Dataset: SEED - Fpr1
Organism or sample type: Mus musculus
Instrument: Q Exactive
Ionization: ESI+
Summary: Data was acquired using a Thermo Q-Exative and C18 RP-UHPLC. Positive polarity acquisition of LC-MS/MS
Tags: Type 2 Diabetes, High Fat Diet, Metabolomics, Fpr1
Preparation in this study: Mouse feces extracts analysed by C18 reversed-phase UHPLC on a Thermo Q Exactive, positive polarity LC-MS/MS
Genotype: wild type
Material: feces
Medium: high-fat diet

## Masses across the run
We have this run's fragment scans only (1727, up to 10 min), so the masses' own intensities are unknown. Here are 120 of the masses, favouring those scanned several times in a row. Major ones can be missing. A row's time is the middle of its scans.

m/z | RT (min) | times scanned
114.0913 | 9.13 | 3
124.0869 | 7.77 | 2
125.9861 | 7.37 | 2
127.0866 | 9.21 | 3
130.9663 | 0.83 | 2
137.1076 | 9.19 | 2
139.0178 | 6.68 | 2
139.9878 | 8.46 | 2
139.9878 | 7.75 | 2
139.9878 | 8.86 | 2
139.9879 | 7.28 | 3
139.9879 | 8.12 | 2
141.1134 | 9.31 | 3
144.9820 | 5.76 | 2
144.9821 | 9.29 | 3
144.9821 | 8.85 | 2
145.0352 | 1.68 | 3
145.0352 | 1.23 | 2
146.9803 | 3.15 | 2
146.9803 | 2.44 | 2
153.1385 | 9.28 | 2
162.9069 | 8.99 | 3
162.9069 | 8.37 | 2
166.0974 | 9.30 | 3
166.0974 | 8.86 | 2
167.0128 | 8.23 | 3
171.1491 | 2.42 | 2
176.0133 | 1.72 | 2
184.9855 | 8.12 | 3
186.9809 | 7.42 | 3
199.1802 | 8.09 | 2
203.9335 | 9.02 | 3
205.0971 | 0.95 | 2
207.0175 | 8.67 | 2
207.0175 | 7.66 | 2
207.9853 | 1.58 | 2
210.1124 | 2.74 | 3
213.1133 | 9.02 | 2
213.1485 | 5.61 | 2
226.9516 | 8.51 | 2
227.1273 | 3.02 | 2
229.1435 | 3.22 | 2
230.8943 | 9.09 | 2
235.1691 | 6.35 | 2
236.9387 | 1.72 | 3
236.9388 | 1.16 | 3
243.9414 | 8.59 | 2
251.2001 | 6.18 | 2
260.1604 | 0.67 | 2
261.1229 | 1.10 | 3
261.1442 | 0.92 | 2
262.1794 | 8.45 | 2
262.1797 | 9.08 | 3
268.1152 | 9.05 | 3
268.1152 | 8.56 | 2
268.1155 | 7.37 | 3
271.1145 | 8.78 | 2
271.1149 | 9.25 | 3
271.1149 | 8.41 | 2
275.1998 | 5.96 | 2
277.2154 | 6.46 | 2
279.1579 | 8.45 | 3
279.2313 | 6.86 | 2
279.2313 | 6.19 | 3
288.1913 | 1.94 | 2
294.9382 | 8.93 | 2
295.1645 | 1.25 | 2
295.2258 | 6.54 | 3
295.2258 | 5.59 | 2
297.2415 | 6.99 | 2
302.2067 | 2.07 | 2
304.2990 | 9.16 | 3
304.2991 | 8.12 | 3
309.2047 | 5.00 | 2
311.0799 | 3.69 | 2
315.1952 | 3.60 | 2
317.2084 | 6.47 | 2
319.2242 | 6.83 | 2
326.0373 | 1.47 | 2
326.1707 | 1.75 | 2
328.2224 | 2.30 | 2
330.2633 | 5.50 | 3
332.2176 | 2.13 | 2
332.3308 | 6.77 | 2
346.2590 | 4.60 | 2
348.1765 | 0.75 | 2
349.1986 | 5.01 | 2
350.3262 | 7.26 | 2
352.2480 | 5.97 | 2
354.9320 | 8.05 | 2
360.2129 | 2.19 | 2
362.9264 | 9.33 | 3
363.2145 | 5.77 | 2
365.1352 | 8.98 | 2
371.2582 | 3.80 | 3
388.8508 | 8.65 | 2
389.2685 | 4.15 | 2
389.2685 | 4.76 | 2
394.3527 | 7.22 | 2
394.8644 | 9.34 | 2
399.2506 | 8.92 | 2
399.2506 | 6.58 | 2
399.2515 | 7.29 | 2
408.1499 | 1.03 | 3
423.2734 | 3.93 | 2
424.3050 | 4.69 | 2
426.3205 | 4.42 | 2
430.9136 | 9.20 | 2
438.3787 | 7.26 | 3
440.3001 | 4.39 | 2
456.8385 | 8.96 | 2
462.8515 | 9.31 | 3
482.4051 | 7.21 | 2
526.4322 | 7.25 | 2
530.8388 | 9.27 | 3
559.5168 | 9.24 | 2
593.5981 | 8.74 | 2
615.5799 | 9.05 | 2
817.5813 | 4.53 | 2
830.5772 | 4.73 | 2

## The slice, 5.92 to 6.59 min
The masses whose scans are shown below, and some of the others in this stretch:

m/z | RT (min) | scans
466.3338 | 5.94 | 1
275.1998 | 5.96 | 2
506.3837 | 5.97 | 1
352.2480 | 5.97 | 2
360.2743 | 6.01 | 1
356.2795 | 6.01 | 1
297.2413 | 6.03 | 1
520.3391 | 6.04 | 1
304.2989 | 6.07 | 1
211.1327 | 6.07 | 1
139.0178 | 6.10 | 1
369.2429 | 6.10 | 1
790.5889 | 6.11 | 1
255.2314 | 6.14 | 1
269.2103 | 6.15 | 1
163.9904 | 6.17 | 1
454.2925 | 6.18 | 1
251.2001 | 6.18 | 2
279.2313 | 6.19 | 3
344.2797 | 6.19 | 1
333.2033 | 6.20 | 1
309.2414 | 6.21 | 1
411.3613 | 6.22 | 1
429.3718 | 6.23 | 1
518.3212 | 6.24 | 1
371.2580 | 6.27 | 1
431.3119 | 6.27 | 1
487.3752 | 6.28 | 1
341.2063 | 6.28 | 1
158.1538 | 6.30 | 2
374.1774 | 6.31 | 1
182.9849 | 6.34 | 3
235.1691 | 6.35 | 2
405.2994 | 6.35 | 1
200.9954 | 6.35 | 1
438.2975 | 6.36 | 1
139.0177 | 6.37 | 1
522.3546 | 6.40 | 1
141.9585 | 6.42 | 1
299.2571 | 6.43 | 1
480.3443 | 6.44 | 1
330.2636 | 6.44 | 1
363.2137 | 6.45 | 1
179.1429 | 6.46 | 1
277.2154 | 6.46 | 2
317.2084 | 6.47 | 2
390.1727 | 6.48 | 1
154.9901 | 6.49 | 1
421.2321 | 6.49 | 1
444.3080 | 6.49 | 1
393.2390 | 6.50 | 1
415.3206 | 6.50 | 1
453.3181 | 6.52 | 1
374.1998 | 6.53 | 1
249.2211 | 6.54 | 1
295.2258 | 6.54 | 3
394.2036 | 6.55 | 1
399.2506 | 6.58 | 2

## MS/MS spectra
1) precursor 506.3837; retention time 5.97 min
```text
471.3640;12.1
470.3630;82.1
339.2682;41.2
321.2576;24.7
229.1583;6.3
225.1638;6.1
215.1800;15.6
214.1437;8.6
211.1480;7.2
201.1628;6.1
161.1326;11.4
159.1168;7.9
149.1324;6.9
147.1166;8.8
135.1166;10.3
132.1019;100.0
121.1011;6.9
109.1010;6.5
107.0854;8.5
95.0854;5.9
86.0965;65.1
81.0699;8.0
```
C30H52NO5+; most likely C30H51NO5 as [M+H]+. No structure assigned. Confidence 0.99.
Peak assignments: 470.3630 C30H48NO3+ (loss of 2 H2O) | 229.1583 C16H21O+ | 225.1638 C17H21+ | 215.1800 C16H23+ | 214.1437 C11H20NO3+ | 211.1480 C16H19+ | 201.1628 C15H21+ | 161.1326 C12H17+ | 159.1168 C12H15+ | 149.1324 C11H17+ | 147.1166 C11H15+ | 135.1166 C10H15+ | 132.1019 C6H14NO2+ | 121.1011 C9H13+ | 109.1010 C8H13+ | 107.0854 C8H11+ | 95.0854 C7H11+ | 86.0965 C5H12N+ | 81.0699 C6H9+
Possible structures for C30H51NO5 [M+H]+ (probability): 0.49 leucinodeoxycholic acid, CC(C)CC(NC(=O)CCC(C)C1CCC2C3CCC4CC(O)CCC4(C)C3CC(O)C12C)C(=O)O | 0.11 Ile-DCA, CCC(C)C(NC(=O)CCC(C)C1CCC2C3CCC4CC(O)CCC4(C)C3CC(O)C12C)C(=O)O | 0.03 Leucine conjugated chenodeoxycholic acid, CC(C)CC(NC(=O)CCC(C)C1CCC2C3C(O)CC4CC(O)CCC4(C)C3CCC12C)C(=O)O | 0.37 other

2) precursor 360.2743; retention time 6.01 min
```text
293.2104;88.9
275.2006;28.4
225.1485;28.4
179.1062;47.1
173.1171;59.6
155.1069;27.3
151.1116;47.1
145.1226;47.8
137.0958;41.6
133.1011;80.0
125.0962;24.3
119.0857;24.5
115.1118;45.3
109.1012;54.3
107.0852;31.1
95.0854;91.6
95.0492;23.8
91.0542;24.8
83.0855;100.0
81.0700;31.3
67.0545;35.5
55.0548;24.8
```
C19H38NO5+; most likely C19H34O5 as [M+NH4]+. No structure assigned. Confidence 0.93.
Peak assignments: 293.2104 C18H29O3+ | 275.2006 C18H27O2+ | 179.1062 C11H15O2+ | 173.1171 C9H17O3+ (loss of C10H21NO2) | 155.1069 C9H15O2+ | 151.1116 C10H15O+ | 145.1226 C8H17O2+ | 137.0958 C9H13O+ | 133.1011 C10H13+ | 125.0962 C8H13O+ | 119.0857 C9H11+ | 115.1118 C7H15O+ | 109.1012 C8H13+ | 107.0852 C8H11+ | 95.0854 C7H11+ | 95.0492 C6H7O+ | 91.0542 C7H7+ | 83.0855 C6H11+ | 81.0700 C6H9+ | 67.0545 C5H7+ | 55.0548 C4H7+

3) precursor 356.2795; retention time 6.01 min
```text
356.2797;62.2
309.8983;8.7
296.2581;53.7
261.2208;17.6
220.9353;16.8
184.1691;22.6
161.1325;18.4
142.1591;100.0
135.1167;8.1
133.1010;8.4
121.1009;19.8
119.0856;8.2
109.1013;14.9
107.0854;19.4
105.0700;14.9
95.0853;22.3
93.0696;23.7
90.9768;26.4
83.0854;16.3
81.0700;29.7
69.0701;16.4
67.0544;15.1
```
C20H38NO4+; most likely C20H37NO4 as [M+H]+. No structure assigned. Confidence 0.72.
Peak assignments: 356.2797 precursor | 296.2581 C18H34NO2+ (loss of C2H4O2) | 261.2208 C18H29O+ | 184.1691 C11H22NO+ (loss of C9H16O3) | 161.1325 C12H17+ | 142.1591 C9H20N+ | 135.1167 C10H15+ | 133.1010 C10H13+ | 121.1009 C9H13+ | 119.0856 C9H11+ | 109.1013 C8H13+ | 107.0854 C8H11+ | 105.0700 C8H9+ | 95.0853 C7H11+ | 93.0696 C7H9+ | 83.0854 C6H11+ | 81.0700 C6H9+ | 69.0701 C5H9+ | 67.0544 C5H7+

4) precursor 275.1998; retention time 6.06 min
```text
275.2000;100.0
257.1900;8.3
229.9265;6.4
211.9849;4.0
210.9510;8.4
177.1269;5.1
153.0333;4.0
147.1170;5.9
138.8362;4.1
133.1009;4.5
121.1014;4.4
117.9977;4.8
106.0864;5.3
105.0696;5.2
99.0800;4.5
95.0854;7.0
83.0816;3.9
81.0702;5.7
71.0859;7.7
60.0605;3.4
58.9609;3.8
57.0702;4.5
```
Ion formula probably C18H27O2+. Confidence 0.80.
Peak assignments: 275.2000 precursor | 257.1900 C18H25O+ (loss of H2O) | 177.1269 C12H17O+ (loss of C6H10O) | 147.1170 C11H15+ (loss of C7H12O2) | 133.1009 C10H13+ (loss of C8H14O2) | 121.1014 C9H13+ (loss of C9H14O2) | 105.0696 C8H9+ (loss of C10H18O2) | 99.0800 C6H11O+ (loss of C12H16O) | 95.0854 C7H11+ (loss of C11H16O2) | 81.0702 C6H9+ (loss of C12H18O2) | 71.0859 C5H11+ | 57.0702 C4H9+

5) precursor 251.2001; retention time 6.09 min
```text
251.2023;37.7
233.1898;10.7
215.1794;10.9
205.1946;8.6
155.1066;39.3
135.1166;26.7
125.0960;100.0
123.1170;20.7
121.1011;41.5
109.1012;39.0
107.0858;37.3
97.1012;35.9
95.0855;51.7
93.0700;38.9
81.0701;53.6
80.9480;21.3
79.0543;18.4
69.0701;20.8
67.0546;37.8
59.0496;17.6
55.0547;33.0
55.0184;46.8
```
The ion is C16H27O2+. Confidence 1.00.
Peak assignments: 251.2023 precursor | 233.1898 C16H25O+ (loss of H2O) | 215.1794 C16H23+ (loss of 2 H2O) | 205.1946 C15H25+ (loss of CH2O2) | 155.1066 C9H15O2+ (loss of C7H12) | 135.1166 C10H15+ (loss of C6H12O2) | 125.0960 C8H13O+ (loss of C8H14O) | 123.1170 C9H15+ (loss of C7H12O2) | 121.1011 C9H13+ (loss of C7H14O2) | 109.1012 C8H13+ (loss of C8H14O2) | 107.0858 C8H11+ (loss of C8H16O2) | 97.1012 C7H13+ (loss of C9H14O2) | 95.0855 C7H11+ (loss of C9H16O2) | 93.0700 C7H9+ (loss of C9H18O2) | 81.0701 C6H9+ (loss of C10H18O2) | 79.0543 C6H7+ (loss of C10H20O2) | 69.0701 C5H9+ (loss of C11H18O2) | 67.0546 C5H7+ (loss of C11H20O2) | 59.0496 C3H7O+ (loss of C13H20O) | 55.0547 C4H7+ (loss of C12H20O2) | 55.0184 C3H3O+ (loss of C13H24O)

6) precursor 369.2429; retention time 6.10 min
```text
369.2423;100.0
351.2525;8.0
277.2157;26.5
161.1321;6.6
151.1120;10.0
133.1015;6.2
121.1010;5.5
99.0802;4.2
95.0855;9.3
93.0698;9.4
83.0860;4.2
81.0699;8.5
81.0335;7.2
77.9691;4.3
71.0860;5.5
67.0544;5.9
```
Candidate ion formulas, none certain: C24H33O3+ 0.75. Assuming C24H33O3+: assigned product ions: 277.2157 C18H29O2+, 161.1321 C12H17+, 151.1120 C10H15O+, 133.1015 C10H13+, 121.1010 C9H13+, 99.0802 C6H11O+, 95.0855 C7H11+, 93.0698 C7H9+, 83.0860 C6H11+, 81.0699 C6H9+, 81.0335 C5H5O+, 71.0860 C5H11+, 67.0544 C5H7+. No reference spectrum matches.

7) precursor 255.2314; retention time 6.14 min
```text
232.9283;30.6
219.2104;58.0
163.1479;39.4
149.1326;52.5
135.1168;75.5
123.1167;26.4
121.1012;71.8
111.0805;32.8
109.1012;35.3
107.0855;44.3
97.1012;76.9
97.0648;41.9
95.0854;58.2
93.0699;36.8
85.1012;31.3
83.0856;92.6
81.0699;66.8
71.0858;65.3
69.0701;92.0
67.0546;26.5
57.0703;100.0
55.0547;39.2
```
The ion is C16H31O2+. Confidence 1.00. Class: Fatty Acyls.
Peak assignments: 219.2104 C16H27+ (loss of 2 H2O) | 135.1168 C10H15+ | 123.1167 C9H15+ (loss of C7H16O2) | 121.1012 C9H13+ | 111.0805 C7H11O+ (loss of C9H20O) | 109.1012 C8H13+ (loss of C8H18O2) | 107.0855 C8H11+ | 97.1012 C7H13+ (loss of C9H18O2) | 97.0648 C6H9O+ (loss of C10H22O) | 95.0854 C7H11+ (loss of C9H20O2) | 93.0699 C7H9+ | 85.1012 C6H13+ (loss of C10H18O2) | 83.0856 C6H11+ (loss of C10H20O2) | 81.0699 C6H9+ (loss of C10H22O2) | 71.0858 C5H11+ (loss of C11H20O2) | 69.0701 C5H9+ (loss of C11H22O2) | 67.0546 C5H7+ (loss of C11H24O2) | 57.0703 C4H9+ (loss of C12H22O2) | 55.0547 C4H7+

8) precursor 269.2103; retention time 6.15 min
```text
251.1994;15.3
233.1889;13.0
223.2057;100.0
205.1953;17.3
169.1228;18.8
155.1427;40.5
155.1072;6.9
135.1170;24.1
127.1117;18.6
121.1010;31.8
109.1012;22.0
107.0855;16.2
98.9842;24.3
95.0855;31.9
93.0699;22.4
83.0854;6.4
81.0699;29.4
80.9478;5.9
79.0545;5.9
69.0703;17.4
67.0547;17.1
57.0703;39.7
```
The ion is C16H29O3+. Confidence 0.98.
Peak assignments: 251.1994 C16H27O2+ (loss of H2O) | 233.1889 C16H25O+ (loss of 2 H2O) | 223.2057 C15H27O+ (loss of CH2O2) | 205.1953 C15H25+ (loss of CH2O2 + H2O) | 169.1228 C10H17O2+ (loss of C6H12O) | 155.1427 C10H19O+ (loss of C6H10O2) | 155.1072 C9H15O2+ (loss of C7H14O) | 135.1170 C10H15+ (loss of C6H14O3) | 127.1117 C8H15O+ (loss of C8H14O2) | 121.1010 C9H13+ (loss of C7H16O3) | 109.1012 C8H13+ (loss of C8H16O3) | 107.0855 C8H11+ (loss of C8H18O3) | 95.0855 C7H11+ (loss of C9H18O3) | 93.0699 C7H9+ (loss of C9H20O3) | 83.0854 C6H11+ (loss of C10H18O3) | 81.0699 C6H9+ (loss of C10H20O3) | 79.0545 C6H7+ (loss of C10H22O3) | 69.0703 C5H9+ | 67.0547 C5H7+ | 57.0703 C4H9+

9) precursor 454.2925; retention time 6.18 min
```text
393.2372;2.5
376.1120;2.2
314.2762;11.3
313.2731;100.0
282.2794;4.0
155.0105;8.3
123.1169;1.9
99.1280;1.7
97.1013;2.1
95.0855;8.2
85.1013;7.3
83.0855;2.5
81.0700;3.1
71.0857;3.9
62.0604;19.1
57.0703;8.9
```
Level 3: LPE 16:0 | C21H44NO7P | [M+H]+.
Peak assignments: 313.2731 C19H37O3+ (loss of C2H8NO4P) | 155.0105 C3H8O5P+ | 95.0855 C7H11+ | 85.1013 C6H13+ | 62.0604 C2H8NO+ | 57.0703 C4H9+

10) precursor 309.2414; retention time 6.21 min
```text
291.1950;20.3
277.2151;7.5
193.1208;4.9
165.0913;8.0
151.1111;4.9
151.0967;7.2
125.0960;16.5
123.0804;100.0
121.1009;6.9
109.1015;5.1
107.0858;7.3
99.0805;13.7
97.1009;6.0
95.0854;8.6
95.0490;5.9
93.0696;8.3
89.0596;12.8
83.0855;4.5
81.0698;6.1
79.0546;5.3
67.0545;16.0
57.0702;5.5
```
The ion is C19H33O3+. Confidence 0.97.
Peak assignments: 277.2151 C18H29O2+ (loss of CH4O) | 165.0913 C10H13O2+ (loss of C9H20O) | 151.1111 C10H15O+ (loss of C9H18O2) | 125.0960 C8H13O+ (loss of C11H20O2) | 123.0804 C8H11O+ (loss of C11H22O2) | 121.1009 C9H13+ (loss of C10H20O3) | 109.1015 C8H13+ | 107.0858 C8H11+ | 99.0805 C6H11O+ | 97.1009 C7H13+ | 95.0854 C7H11+ | 95.0490 C6H7O+ | 93.0696 C7H9+ | 83.0855 C6H11+ | 81.0698 C6H9+ | 79.0546 C6H7+ | 67.0545 C5H7+ | 57.0702 C4H9+

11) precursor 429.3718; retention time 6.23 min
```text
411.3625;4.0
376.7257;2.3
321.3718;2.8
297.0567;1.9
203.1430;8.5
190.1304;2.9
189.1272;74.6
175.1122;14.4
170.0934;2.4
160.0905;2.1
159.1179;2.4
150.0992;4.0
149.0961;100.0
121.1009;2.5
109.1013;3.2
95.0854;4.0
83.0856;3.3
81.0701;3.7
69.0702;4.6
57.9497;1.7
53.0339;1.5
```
The ion is C29H49O2+. Confidence 1.00.
Peak assignments: 203.1430 C14H19O+ | 189.1272 C13H17O+ | 175.1122 C12H15O+ | 149.0961 C10H13O+ | 69.0702 C5H9+

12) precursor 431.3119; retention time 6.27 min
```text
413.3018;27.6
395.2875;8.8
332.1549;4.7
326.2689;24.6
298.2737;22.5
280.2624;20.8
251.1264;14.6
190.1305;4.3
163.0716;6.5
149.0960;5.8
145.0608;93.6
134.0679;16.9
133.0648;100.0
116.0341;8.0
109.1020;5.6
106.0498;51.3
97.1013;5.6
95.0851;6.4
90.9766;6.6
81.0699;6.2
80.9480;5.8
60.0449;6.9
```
C22H43N2O6+; most likely C22H42N2O6 as [M+H]+. No structure assigned. Confidence 0.96.
Peak assignments: 413.3018 C22H41N2O5+ (loss of H2O) | 326.2689 C19H36NO3+ (loss of C3H7NO3) | 298.2737 C18H36NO2+ (loss of C4H7NO4) | 280.2624 C18H34NO+ (loss of C4H9NO5) | 163.0716 C5H11N2O4+ | 149.0960 C10H13O+ | 145.0608 C5H9N2O3+ | 133.0648 C9H9O+ | 116.0341 C4H6NO3+ | 109.1020 C8H13+ | 106.0498 C3H8NO3+ | 97.1013 C7H13+ | 95.0851 C7H11+ | 81.0699 C6H9+ | 60.0449 C2H6NO+
Possible structures for C22H42N2O6 [M+H]+ (probability): 0.19 N-3-hydroxy-13-methyl-hexadecanoyl glycyl-serine, CC(C)CCCCCCCCCCCC(O)CC(=O)NCC(=O)NC(CO)C(=O)O | 0.07 CCCCCCCCCCCCCCC(O)CC(=O)NCC(=O)NC(CO)C(=O)O (in silico) | 0.03 CCCC(C)CCCCCCCCCC(O)CC(=O)NCC(=O)NC(CO)C(=O)O | 0.71 other

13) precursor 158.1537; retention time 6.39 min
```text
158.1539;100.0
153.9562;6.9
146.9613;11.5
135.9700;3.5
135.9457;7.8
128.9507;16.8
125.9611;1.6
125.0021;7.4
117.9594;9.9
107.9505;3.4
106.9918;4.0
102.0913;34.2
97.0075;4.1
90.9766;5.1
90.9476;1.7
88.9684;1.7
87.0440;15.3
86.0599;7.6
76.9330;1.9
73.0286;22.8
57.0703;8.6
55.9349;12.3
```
C9H20NO+; most likely C9H19NO as [M+H]+. No structure assigned.

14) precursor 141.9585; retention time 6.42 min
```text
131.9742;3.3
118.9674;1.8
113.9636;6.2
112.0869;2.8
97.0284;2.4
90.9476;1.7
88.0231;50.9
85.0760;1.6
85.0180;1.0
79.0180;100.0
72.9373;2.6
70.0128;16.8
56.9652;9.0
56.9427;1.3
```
Reads as inorganic or metal-containing ion. This scan alone may not settle the call. Confidence 0.78.

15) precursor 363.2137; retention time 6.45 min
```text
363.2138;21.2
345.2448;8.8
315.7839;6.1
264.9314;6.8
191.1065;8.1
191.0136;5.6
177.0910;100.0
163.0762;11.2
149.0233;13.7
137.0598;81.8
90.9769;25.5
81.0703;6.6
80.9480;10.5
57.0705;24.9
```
Ion formula probably C19H32NaO5+. Another ion of the same compound would help confirm this. Confidence 0.83.
Peak assignments: 363.2138 precursor | 191.1065 C12H15O2+ | 177.0910 C11H13O2+ | 163.0762 C10H11O2+ | 149.0233 C8H5O3+ | 137.0598 C8H9O2+ | 81.0703 C6H9+ | 57.0705 C4H9+

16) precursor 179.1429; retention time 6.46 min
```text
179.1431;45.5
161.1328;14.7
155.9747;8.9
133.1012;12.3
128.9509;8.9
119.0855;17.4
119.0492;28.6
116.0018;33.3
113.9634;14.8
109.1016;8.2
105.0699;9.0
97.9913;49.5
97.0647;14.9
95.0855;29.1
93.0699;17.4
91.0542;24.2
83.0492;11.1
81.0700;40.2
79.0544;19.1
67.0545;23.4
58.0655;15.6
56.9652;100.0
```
The ion is C12H19O+.

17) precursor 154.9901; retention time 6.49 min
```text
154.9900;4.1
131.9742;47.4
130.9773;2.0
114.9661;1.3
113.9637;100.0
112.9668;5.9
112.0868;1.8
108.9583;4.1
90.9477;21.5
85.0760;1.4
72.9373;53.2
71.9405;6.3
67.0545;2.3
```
Reads as inorganic or metal-containing ion. Confidence 0.80.

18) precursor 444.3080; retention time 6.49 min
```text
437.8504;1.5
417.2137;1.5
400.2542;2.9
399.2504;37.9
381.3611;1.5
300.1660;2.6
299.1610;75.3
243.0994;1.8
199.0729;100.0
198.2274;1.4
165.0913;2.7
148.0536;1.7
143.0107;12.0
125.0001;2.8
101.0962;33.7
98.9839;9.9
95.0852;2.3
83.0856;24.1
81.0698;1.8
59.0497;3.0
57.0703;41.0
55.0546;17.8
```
C20H47NO7P+; most likely C20H43O7P as [M+NH4]+. No structure assigned. Confidence 0.88.
Peak assignments: 399.2504 C18H40O7P+ (loss of C2H7N) | 299.1610 C12H28O6P+ (loss of C8H19NO) | 199.0729 C6H16O5P+ | 143.0107 C2H8O5P+ | 101.0962 C6H13O+ | 98.9839 H4O4P+ | 83.0856 C6H11+ | 57.0703 C4H9+ | 55.0546 C4H7+

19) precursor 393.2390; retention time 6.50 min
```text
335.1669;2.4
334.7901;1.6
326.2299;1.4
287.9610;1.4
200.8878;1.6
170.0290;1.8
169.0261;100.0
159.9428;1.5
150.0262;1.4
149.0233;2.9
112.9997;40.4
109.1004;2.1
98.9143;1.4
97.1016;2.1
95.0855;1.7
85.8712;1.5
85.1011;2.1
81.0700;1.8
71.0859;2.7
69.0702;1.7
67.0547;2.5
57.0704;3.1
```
Ion formula probably C19H38O6P+. Another ion of the same compound would help confirm this. Confidence 0.57.
Peak assignments: 169.0261 C4H10O5P+ | 112.9997 CH6O4P+

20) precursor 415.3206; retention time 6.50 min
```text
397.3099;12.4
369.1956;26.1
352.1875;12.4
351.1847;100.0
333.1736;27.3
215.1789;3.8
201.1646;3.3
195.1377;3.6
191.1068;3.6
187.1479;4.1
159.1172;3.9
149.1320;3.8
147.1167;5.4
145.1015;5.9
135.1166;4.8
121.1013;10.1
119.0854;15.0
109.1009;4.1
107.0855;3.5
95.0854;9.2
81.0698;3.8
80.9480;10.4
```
Ion formula probably C27H43O3+. Some main peaks are unassigned, so the spectrum may be mixed.

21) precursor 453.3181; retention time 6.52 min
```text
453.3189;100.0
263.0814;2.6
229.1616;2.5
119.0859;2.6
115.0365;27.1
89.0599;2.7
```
Ion formula probably C24H46NaO6+. Confidence 0.55.
Peak assignments: 453.3189 precursor | 119.0859 C9H11+ | 115.0365 C3H8NaO3+
Possible structures for C24H46O6 [M+Na]+ (probability): 0.27 Sorbitan stearate, CCCCCCCCCCCCCCCCCC(=O)OCC(O)C1OCC(O)C1O | 0.73 other

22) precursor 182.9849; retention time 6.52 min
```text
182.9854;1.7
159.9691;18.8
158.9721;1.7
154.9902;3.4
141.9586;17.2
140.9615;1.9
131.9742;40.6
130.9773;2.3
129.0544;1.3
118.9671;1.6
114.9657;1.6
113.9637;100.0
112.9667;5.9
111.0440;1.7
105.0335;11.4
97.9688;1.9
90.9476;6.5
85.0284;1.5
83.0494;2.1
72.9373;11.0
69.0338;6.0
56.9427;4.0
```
Reads as inorganic or metal-containing ion. Confidence 0.80.

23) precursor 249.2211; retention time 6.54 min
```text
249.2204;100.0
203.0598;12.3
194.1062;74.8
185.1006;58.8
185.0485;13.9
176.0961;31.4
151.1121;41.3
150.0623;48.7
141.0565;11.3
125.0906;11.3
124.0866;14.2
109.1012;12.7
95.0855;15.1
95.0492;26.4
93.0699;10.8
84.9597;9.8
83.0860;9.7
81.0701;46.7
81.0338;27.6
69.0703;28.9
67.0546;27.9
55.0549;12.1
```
The ion is C17H29O+.

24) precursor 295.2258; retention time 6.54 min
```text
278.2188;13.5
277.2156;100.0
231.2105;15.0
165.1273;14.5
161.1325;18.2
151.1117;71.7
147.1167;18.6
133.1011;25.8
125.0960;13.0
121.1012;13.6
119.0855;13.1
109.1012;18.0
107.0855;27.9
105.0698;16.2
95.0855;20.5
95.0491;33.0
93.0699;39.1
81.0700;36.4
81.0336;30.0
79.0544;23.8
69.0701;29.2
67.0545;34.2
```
C18H31O3+; most likely C18H30O3 as [M+H]+. No structure assigned. Confidence 0.99.
Peak assignments: 277.2156 C18H29O2+ (loss of H2O) | 231.2105 C17H27+ (loss of CH2O2 + H2O) | 165.1273 C11H17O+ (loss of C7H14O2) | 161.1325 C12H17+ (loss of C6H14O3) | 151.1117 C10H15O+ (loss of C8H16O2) | 147.1167 C11H15+ (loss of C7H16O3) | 133.1011 C10H13+ (loss of C8H18O3) | 125.0960 C8H13O+ (loss of C10H18O2) | 121.1012 C9H13+ (loss of C9H18O3) | 119.0855 C9H11+ (loss of C9H20O3) | 109.1012 C8H13+ (loss of C10H18O3) | 107.0855 C8H11+ (loss of C10H20O3) | 105.0698 C8H9+ (loss of C10H22O3) | 95.0855 C7H11+ | 95.0491 C6H7O+ | 93.0699 C7H9+ | 81.0700 C6H9+ | 81.0336 C5H5O+ | 79.0544 C6H7+ | 69.0701 C5H9+ | 67.0545 C5H7+

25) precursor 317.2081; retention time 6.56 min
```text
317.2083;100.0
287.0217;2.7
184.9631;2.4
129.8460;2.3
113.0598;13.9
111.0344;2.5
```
Elutes with scan 24, and together they fit one molecule, C18H30O3, as [M+H]+ there and [M+Na]+ here. So this ion is probably C18H30NaO3+.
Peak assignments: 317.2083 precursor | 113.0598 C6H9O2+

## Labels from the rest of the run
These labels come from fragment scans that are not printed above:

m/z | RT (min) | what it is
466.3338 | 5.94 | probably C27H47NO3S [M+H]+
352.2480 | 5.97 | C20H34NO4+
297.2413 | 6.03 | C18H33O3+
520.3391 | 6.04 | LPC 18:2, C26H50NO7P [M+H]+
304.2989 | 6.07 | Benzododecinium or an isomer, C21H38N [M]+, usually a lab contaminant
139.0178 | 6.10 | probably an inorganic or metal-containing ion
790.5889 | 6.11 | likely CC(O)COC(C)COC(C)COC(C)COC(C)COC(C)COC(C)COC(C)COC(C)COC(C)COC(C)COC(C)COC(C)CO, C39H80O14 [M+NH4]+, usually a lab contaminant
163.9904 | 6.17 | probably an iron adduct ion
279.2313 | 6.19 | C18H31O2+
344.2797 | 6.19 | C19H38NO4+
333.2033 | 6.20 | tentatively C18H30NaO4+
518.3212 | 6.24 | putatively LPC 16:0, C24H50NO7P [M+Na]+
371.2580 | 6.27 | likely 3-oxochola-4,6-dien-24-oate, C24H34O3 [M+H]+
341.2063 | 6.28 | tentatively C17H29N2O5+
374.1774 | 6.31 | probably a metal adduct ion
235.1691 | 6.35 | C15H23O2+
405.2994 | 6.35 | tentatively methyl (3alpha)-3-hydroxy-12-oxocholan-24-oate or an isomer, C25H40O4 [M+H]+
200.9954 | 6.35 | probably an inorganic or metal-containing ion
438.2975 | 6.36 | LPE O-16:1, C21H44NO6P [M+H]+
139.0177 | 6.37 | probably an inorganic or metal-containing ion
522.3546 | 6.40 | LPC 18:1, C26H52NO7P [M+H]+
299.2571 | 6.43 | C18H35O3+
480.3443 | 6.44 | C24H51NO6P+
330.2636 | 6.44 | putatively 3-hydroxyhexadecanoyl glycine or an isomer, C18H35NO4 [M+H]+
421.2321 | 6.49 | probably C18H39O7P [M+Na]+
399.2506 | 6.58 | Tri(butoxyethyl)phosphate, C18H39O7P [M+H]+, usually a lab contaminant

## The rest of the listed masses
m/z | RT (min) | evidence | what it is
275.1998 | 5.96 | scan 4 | tentatively C18H27O2+
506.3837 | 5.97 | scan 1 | probably C30H51NO5 [M+H]+
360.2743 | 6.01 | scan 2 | probably C19H34O5 [M+NH4]+
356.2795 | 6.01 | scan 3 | probably C20H37NO4 [M+H]+
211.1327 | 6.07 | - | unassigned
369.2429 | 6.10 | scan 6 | unassigned
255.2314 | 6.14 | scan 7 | C16H31O2+
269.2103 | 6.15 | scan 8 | C16H29O3+
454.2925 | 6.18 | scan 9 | LPE 16:0, C21H44NO7P [M+H]+
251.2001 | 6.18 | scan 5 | C16H27O2+
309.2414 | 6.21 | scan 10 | C19H33O3+
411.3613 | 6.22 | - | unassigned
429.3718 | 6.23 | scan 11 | C29H49O2+
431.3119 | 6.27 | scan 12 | probably C22H42N2O6 [M+H]+
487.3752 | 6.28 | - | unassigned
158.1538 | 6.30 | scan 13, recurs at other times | probably C9H19NO [M+H]+ (perhaps background, or a peak's tail)
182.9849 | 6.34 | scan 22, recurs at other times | probably an inorganic or metal-containing ion (perhaps background, or a peak's tail)
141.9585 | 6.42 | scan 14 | probably an inorganic or metal-containing ion
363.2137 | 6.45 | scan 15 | tentatively C19H32NaO5+
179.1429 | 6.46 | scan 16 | probably C12H19O+
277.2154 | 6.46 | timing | probably [M+H-H2O]+ of the molecule that gives 295.2258 (C18H30O3)
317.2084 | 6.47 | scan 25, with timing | probably [M+Na]+ of the molecule that gives 295.2258 (C18H30O3)
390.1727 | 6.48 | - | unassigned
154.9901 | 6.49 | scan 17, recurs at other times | probably an inorganic or metal-containing ion (perhaps background, or a peak's tail)
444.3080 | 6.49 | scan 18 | probably C20H43O7P [M+NH4]+
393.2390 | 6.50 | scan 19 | tentatively C19H38O6P+
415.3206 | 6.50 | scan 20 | tentatively C27H43O3+ (the spectrum may be mixed)
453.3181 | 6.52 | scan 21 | tentatively C24H46NaO6+
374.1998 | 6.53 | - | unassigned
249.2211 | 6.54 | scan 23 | probably C17H29O+
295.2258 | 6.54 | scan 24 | probably C18H30O3 [M+H]+
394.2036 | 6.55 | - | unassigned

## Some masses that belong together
- At 6.54 min, 3 masses probably come from one molecule, C18H30O3: 295.2258 [M+H]+, 317.2084 [M+Na]+ and 277.2154 [M+H-H2O]+.